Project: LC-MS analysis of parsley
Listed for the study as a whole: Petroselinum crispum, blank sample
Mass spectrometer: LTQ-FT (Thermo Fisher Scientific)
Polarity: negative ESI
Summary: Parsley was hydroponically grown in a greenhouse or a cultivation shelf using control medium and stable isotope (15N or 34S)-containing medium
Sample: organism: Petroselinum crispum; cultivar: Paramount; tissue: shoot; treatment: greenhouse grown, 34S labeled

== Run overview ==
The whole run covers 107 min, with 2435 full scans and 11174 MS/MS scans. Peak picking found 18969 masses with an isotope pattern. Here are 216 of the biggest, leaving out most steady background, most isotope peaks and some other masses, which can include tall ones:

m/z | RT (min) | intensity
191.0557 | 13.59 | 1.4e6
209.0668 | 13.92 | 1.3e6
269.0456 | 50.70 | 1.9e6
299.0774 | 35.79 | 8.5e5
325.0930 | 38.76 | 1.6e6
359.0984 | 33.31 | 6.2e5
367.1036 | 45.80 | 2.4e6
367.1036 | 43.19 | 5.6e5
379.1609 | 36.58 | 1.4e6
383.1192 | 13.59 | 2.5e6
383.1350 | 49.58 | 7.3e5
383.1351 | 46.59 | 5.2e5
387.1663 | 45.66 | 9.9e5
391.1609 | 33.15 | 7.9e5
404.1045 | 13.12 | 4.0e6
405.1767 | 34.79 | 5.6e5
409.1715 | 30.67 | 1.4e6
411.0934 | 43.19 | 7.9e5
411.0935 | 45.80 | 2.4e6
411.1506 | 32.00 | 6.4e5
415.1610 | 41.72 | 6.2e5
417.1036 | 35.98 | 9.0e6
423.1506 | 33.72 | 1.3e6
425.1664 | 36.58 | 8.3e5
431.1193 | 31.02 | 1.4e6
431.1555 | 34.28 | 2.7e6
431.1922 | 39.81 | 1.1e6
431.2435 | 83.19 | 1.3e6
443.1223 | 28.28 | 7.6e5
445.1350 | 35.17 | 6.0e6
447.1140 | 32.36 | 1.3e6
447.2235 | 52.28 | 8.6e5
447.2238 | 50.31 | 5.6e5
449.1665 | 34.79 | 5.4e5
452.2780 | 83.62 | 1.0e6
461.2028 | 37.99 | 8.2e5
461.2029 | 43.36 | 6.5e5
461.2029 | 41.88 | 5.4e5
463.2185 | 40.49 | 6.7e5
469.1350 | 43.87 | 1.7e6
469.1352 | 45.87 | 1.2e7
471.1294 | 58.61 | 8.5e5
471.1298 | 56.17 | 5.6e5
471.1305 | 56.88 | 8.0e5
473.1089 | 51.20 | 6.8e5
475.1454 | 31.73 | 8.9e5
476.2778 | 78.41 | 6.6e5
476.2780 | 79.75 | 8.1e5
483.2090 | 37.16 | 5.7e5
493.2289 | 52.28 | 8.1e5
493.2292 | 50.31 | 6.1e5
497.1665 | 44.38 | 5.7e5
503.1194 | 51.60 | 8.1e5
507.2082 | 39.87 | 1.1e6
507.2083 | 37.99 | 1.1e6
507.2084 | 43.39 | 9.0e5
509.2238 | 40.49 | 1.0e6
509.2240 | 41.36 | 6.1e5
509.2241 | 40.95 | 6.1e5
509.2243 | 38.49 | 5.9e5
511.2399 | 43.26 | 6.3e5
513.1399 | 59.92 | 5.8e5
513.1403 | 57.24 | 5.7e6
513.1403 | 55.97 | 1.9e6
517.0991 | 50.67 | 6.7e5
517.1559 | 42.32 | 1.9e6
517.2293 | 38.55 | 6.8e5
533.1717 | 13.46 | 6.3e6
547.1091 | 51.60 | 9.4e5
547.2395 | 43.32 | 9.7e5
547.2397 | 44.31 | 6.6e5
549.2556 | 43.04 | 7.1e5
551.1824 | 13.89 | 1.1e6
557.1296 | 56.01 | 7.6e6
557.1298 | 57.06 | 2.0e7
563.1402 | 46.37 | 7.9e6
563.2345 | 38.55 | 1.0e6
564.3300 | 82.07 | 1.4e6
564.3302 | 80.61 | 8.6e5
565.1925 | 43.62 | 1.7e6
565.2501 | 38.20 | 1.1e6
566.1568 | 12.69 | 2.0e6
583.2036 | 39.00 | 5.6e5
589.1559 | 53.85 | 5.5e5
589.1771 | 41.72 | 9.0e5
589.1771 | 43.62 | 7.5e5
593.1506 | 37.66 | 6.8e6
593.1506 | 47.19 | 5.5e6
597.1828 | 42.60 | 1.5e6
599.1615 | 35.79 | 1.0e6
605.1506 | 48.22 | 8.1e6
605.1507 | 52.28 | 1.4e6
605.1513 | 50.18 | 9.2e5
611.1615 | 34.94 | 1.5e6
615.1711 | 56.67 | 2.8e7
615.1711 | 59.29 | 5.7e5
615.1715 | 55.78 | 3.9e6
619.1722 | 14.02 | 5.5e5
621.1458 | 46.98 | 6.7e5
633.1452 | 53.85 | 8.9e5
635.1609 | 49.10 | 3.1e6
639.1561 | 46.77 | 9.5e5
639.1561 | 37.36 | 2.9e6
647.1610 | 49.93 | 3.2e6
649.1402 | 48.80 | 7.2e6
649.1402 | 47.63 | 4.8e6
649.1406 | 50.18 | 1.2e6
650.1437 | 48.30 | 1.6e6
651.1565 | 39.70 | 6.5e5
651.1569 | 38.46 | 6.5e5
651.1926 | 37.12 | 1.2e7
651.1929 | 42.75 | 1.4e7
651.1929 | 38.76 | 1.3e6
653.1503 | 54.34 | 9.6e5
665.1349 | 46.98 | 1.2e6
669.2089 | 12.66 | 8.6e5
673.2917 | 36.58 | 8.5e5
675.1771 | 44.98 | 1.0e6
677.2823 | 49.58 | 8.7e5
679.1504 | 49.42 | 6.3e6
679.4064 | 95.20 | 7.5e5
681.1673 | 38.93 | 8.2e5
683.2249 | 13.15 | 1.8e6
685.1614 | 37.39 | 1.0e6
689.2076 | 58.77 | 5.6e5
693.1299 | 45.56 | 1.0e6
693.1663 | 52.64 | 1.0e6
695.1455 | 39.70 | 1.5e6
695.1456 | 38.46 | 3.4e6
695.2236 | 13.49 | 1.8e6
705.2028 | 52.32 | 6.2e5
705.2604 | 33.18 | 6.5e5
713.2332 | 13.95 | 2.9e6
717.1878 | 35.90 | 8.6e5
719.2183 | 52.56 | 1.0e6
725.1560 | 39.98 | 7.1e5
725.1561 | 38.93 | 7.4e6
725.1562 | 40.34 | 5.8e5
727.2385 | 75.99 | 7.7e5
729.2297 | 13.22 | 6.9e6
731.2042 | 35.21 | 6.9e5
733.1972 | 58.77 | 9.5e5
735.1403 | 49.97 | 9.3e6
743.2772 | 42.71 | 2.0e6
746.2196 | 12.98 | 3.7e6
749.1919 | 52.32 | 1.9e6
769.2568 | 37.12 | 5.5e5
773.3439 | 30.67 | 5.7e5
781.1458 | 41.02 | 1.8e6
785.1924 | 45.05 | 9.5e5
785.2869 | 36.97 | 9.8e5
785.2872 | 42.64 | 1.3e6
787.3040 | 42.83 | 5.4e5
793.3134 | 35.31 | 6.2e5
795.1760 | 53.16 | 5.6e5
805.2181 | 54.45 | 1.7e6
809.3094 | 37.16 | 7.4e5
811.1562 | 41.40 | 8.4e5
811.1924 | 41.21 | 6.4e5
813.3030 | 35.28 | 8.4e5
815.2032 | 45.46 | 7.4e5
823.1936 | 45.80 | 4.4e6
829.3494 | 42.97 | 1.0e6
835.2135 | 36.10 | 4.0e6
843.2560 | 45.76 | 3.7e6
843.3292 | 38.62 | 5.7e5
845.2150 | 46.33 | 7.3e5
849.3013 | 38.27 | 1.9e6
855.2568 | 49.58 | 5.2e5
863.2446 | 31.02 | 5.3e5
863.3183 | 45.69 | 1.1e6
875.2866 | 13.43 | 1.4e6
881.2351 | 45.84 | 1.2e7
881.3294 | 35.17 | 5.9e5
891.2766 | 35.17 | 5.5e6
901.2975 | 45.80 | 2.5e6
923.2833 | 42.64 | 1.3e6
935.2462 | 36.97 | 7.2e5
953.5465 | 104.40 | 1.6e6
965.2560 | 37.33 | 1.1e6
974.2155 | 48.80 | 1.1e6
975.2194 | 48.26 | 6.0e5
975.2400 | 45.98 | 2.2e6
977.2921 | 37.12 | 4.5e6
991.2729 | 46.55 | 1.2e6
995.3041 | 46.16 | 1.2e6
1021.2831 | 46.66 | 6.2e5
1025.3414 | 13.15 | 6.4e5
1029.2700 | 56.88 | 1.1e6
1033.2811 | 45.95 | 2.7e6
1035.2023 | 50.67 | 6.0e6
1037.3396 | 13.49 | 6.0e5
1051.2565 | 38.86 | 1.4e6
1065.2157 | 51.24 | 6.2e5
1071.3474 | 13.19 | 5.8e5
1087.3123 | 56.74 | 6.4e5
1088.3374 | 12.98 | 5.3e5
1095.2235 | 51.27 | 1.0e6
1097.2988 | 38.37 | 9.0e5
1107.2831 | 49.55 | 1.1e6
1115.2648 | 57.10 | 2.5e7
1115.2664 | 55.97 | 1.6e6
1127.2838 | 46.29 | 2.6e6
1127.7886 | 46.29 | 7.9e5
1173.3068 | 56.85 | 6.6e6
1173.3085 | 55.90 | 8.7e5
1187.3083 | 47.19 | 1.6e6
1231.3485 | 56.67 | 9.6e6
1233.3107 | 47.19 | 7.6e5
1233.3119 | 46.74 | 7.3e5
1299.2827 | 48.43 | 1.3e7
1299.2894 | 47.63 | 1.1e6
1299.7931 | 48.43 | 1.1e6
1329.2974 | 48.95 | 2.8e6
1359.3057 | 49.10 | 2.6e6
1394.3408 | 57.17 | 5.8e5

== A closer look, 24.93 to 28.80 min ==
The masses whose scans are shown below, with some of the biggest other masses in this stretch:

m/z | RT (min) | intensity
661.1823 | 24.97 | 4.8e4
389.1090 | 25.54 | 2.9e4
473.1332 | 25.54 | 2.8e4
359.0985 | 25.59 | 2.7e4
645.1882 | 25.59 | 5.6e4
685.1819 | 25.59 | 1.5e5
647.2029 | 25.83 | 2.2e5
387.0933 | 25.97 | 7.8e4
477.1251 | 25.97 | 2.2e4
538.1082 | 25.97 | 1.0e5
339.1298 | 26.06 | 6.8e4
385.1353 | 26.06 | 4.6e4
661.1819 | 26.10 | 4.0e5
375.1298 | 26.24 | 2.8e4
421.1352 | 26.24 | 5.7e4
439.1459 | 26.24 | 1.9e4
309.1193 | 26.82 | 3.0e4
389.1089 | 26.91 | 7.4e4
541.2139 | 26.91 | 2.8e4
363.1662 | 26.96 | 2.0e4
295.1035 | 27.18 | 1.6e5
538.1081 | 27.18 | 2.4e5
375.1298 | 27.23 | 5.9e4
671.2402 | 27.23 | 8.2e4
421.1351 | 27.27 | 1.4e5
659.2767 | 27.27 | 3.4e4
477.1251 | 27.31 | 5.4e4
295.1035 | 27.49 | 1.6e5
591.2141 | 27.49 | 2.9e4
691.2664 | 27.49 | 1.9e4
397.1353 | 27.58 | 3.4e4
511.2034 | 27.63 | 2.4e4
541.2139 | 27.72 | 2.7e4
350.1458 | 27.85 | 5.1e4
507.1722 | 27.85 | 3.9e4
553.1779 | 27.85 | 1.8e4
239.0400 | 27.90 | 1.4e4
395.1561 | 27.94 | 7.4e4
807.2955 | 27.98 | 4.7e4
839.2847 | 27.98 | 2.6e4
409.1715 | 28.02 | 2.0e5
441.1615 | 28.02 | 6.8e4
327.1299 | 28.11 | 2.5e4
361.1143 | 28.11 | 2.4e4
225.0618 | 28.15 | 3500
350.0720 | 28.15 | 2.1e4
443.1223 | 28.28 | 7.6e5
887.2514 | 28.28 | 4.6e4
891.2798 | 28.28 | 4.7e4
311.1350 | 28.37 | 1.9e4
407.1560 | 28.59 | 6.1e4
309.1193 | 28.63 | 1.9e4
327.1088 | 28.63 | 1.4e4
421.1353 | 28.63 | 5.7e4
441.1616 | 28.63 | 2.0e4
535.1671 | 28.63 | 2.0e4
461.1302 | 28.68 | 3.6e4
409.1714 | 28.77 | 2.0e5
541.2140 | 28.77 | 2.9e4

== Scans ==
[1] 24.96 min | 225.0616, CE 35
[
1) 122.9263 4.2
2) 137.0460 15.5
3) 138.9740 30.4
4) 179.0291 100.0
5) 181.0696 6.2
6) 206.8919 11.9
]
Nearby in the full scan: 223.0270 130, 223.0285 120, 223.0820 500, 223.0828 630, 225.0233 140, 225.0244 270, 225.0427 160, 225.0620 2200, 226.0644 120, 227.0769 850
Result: Best ion formula, uncertain: C7H13O8-. Some main peaks are unassigned, so the spectrum may be mixed.

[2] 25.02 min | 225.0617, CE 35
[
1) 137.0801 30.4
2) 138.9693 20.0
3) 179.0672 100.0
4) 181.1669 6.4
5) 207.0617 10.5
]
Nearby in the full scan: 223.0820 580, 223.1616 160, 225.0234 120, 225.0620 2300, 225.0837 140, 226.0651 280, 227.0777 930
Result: Best ion formula, uncertain: C7H13O8-. This scan alone may not settle the call. Some main peaks are unassigned, so the spectrum may be mixed.

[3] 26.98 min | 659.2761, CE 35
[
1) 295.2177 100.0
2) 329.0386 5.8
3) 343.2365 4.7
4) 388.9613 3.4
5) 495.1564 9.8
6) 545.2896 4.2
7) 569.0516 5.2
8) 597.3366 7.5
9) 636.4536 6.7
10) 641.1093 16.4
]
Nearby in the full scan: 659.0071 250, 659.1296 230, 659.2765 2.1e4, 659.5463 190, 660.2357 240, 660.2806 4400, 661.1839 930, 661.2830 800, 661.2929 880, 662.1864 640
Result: Formula candidates: C40H39N2O7-, score 0.17.

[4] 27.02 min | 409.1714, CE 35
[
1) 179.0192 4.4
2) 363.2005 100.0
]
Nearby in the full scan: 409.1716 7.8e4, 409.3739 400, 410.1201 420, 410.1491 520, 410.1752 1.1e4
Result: Ion formula C17H29O11-; adduct and structure open. This scan alone may not settle the call. Some main peaks are unassigned, so the spectrum may be mixed.

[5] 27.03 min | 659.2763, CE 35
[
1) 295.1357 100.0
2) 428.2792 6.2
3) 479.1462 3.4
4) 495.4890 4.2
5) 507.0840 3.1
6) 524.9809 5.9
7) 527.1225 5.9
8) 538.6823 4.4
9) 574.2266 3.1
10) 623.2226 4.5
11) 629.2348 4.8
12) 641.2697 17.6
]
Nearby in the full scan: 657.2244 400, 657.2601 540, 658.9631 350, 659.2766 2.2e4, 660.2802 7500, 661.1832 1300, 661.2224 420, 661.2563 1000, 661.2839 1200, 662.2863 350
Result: Level 4: C34H42F2N2O9 | [M-H]-.
Annotated peaks:
  428.2792 C26H38NO4-
  641.2697 C34H39F2N2O8- (loss of H2O)

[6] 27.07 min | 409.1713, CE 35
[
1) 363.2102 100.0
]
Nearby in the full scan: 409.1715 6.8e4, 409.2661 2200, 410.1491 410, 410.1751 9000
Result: Ion formula C17H29O11-; adduct and structure open. This scan alone may not settle the call. Some main peaks are unassigned, so the spectrum may be mixed.

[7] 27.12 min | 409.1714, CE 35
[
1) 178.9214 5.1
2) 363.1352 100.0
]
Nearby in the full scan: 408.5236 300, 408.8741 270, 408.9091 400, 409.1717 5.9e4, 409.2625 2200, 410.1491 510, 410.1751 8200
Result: Ion formula C17H29O11-; adduct and structure open. This scan alone may not settle the call. Some main peaks are unassigned, so the spectrum may be mixed.

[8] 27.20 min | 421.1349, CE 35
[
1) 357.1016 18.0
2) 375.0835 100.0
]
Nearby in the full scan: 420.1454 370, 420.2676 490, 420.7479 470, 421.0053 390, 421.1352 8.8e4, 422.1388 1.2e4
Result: Ion formula C17H25O12-; adduct and structure open. This scan alone may not settle the call. Some main peaks are unassigned, so the spectrum may be mixed.

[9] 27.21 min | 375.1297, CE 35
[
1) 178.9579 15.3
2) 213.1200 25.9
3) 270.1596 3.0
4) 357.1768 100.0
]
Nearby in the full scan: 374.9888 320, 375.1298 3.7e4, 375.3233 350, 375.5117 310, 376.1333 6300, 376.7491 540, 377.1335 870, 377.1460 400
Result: Ion formula C16H23O10-; adduct and structure open. This scan alone may not settle the call. Some main peaks are unassigned, so the spectrum may be mixed.

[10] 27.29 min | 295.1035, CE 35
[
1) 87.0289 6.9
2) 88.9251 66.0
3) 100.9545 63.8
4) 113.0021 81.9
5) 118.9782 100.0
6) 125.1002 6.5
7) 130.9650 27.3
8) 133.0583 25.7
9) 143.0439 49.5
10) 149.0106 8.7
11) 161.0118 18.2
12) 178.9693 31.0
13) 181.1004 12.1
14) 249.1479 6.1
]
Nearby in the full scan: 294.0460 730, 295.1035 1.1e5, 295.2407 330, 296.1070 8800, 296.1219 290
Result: Ion formula C11H19O9-; adduct and structure open. This scan alone may not settle the call. Some main peaks are unassigned, so the spectrum may be mixed.

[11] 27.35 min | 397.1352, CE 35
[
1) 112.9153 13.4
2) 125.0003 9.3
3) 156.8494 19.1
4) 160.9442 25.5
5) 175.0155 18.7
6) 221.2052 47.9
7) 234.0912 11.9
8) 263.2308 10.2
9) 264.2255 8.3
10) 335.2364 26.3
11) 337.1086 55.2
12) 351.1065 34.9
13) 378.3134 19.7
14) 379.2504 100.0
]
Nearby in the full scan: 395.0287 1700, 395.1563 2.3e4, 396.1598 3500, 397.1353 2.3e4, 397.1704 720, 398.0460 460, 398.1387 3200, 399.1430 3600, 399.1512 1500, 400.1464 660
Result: Ion formula C15H25O12-; adduct and structure open. This scan alone may not settle the call. Some main peaks are unassigned, so the spectrum may be mixed.

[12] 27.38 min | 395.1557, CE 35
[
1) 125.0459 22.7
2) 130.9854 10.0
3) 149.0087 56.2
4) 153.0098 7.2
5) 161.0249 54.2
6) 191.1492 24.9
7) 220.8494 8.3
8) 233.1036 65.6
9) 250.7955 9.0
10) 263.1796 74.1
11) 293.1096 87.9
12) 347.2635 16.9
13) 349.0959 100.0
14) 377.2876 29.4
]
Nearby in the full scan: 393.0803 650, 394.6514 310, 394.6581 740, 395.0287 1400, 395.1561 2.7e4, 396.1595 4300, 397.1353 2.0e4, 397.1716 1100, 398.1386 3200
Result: Best ion formula, uncertain: C16H27O11-.

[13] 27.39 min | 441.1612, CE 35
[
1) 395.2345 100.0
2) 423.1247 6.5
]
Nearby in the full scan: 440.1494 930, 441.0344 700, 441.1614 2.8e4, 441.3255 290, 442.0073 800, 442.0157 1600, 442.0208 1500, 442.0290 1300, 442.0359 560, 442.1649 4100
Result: Best ion formula, uncertain: C17H29O13-. This scan alone may not settle the call. Some main peaks are unassigned, so the spectrum may be mixed.

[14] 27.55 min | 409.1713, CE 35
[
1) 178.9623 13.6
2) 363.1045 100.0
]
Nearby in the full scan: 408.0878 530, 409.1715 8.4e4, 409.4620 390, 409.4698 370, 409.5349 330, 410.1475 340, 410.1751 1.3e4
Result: Ion formula C17H29O11-; adduct and structure open. This scan alone may not settle the call. Some main peaks are unassigned, so the spectrum may be mixed.

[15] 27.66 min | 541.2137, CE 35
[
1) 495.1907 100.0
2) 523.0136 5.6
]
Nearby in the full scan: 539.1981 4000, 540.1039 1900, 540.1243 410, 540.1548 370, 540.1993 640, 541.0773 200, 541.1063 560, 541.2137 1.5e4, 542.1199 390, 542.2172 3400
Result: Formula candidates: C30H32F3N2O2S-, score 0.41.

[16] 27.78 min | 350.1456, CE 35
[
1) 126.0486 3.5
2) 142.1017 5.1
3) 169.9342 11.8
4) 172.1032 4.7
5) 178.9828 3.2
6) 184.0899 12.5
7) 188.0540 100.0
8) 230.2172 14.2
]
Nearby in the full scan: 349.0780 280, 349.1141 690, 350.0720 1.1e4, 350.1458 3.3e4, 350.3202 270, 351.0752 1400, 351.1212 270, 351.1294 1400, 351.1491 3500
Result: Best ion formula, uncertain: C14H24NO9-. This scan alone may not settle the call. Some main peaks are unassigned, so the spectrum may be mixed.

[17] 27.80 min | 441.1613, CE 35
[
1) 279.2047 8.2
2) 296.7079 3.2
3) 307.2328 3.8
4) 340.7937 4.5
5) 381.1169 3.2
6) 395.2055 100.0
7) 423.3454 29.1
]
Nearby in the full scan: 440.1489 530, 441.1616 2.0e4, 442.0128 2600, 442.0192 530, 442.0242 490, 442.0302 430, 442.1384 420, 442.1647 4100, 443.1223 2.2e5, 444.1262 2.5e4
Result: Best ion formula, uncertain: C17H29O13-. This scan alone may not settle the call. Some main peaks are unassigned, so the spectrum may be mixed.

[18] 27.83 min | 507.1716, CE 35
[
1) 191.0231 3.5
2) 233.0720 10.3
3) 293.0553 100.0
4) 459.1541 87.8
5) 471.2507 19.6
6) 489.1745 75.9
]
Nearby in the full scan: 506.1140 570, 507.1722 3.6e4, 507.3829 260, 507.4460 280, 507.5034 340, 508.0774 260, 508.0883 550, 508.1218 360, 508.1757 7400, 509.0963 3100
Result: Ion formula C21H31O14-; adduct and structure open. This scan alone may not settle the call. Some main peaks are unassigned, so the spectrum may be mixed.

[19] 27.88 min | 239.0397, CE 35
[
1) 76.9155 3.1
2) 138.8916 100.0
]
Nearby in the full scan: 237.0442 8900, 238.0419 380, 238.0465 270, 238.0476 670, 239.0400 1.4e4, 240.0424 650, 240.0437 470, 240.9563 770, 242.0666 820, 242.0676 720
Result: Likely inorganic or metal-containing ion. Estimated probability 0.65.

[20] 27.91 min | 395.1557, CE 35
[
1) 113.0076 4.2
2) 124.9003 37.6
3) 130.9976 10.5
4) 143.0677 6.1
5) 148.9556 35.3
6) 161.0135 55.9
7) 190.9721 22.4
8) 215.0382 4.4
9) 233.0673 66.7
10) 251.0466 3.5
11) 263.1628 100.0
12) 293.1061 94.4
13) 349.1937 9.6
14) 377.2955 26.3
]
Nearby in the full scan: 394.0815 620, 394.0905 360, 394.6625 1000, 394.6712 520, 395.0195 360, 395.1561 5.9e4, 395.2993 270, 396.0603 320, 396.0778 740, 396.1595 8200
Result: Best ion formula, uncertain: C16H27O11-. Another ion of the same compound would help confirm this. Some main peaks are unassigned, so the spectrum may be mixed.

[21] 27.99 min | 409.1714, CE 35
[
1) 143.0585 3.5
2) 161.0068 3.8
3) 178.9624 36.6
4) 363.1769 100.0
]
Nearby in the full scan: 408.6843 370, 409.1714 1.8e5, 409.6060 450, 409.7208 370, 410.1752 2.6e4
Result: Ion formula C17H29O11-; adduct and structure open. This scan alone may not settle the call. Some main peaks are unassigned, so the spectrum may be mixed.

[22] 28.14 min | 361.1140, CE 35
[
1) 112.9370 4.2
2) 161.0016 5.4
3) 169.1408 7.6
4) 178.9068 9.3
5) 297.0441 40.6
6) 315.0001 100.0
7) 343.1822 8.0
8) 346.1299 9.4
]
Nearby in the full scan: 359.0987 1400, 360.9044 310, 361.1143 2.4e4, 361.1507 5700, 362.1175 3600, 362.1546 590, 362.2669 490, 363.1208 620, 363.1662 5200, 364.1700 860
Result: Best ion formula, uncertain: C15H21O10-. This scan alone may not settle the call. Some main peaks are unassigned, so the spectrum may be mixed.

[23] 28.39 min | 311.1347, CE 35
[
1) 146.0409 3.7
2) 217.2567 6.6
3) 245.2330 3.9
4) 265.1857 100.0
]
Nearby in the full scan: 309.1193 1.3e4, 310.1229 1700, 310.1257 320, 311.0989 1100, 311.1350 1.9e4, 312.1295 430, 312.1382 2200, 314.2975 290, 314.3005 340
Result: Best ion formula, uncertain: C12H23O9-. This scan alone may not settle the call. Some main peaks are unassigned, so the spectrum may be mixed.

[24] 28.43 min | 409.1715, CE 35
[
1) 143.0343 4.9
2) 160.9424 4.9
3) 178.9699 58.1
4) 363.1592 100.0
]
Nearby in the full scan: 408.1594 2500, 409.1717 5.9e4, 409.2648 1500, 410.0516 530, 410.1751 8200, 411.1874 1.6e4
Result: Best ion formula, uncertain: C17H29O11-. Some main peaks are unassigned, so the spectrum may be mixed.

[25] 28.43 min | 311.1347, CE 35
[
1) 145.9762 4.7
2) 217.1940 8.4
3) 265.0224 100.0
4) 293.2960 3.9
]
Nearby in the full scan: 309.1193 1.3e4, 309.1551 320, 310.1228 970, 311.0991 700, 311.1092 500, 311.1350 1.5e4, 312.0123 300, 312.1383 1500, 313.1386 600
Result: Best ion formula, uncertain: C12H23O9-. This scan alone may not settle the call. Some main peaks are unassigned, so the spectrum may be mixed.

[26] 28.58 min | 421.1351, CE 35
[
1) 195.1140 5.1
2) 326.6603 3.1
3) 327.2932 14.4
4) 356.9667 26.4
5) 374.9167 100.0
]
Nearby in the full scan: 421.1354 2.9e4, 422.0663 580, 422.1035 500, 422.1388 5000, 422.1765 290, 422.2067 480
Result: Ion formula C17H25O12-; adduct and structure open. This scan alone may not settle the call. Some main peaks are unassigned, so the spectrum may be mixed.

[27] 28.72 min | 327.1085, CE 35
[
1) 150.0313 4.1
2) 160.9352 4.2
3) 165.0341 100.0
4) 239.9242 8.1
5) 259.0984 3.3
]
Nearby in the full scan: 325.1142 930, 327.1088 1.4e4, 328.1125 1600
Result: Formula candidates: C15H19O8-, score 0.81. If right, neutral C15H20O8, [M-H]-.

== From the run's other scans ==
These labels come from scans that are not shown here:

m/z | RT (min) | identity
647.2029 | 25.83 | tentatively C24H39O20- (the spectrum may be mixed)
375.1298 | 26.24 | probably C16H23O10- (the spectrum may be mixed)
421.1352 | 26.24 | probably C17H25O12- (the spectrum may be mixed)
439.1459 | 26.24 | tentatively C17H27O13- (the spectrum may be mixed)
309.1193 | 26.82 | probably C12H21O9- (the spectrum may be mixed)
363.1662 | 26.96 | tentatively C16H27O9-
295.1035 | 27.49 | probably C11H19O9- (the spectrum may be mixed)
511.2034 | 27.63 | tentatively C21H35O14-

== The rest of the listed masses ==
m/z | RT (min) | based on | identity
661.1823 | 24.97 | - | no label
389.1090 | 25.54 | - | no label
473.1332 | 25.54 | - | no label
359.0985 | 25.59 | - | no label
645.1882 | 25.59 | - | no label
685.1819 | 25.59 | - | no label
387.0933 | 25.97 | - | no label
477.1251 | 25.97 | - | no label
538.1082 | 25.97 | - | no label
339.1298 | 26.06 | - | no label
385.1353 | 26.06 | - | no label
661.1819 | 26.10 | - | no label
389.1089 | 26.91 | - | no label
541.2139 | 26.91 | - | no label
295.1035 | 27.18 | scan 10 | probably C11H19O9- (the spectrum may be mixed)
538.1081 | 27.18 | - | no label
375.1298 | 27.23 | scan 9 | probably C16H23O10- (the spectrum may be mixed)
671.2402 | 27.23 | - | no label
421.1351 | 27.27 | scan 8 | probably C17H25O12- (the spectrum may be mixed)
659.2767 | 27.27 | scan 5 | probably C34H42F2N2O9 [M-H]-
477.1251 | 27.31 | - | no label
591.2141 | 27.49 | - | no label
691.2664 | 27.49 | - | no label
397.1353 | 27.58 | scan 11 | probably C15H25O12- (the spectrum may be mixed)
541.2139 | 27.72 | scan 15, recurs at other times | no label (perhaps background, or a peak's tail)
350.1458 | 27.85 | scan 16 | tentatively C14H24NO9- (the spectrum may be mixed)
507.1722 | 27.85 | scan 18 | probably C21H31O14- (the spectrum may be mixed)
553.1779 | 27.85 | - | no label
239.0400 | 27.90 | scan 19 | probably an inorganic or metal-containing ion
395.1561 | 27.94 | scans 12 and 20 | tentatively C16H27O11-
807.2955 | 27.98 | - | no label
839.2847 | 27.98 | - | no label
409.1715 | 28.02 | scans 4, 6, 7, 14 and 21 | probably C17H29O11- (the spectrum may be mixed)
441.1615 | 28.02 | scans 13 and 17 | tentatively C17H29O13- (the spectrum may be mixed)
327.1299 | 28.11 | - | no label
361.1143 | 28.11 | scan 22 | tentatively C15H21O10- (the spectrum may be mixed)
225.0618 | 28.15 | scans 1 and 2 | tentatively C7H13O8- (the spectrum may be mixed)
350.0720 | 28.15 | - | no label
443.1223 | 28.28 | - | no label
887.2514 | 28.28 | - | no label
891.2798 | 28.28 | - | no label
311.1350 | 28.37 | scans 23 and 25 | tentatively C12H23O9- (the spectrum may be mixed)
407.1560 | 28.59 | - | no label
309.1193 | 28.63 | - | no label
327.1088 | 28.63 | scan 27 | no label
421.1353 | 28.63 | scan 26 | probably C17H25O12- (the spectrum may be mixed)
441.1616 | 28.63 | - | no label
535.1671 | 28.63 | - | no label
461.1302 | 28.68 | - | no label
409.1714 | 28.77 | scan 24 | tentatively C17H29O11- (the spectrum may be mixed)
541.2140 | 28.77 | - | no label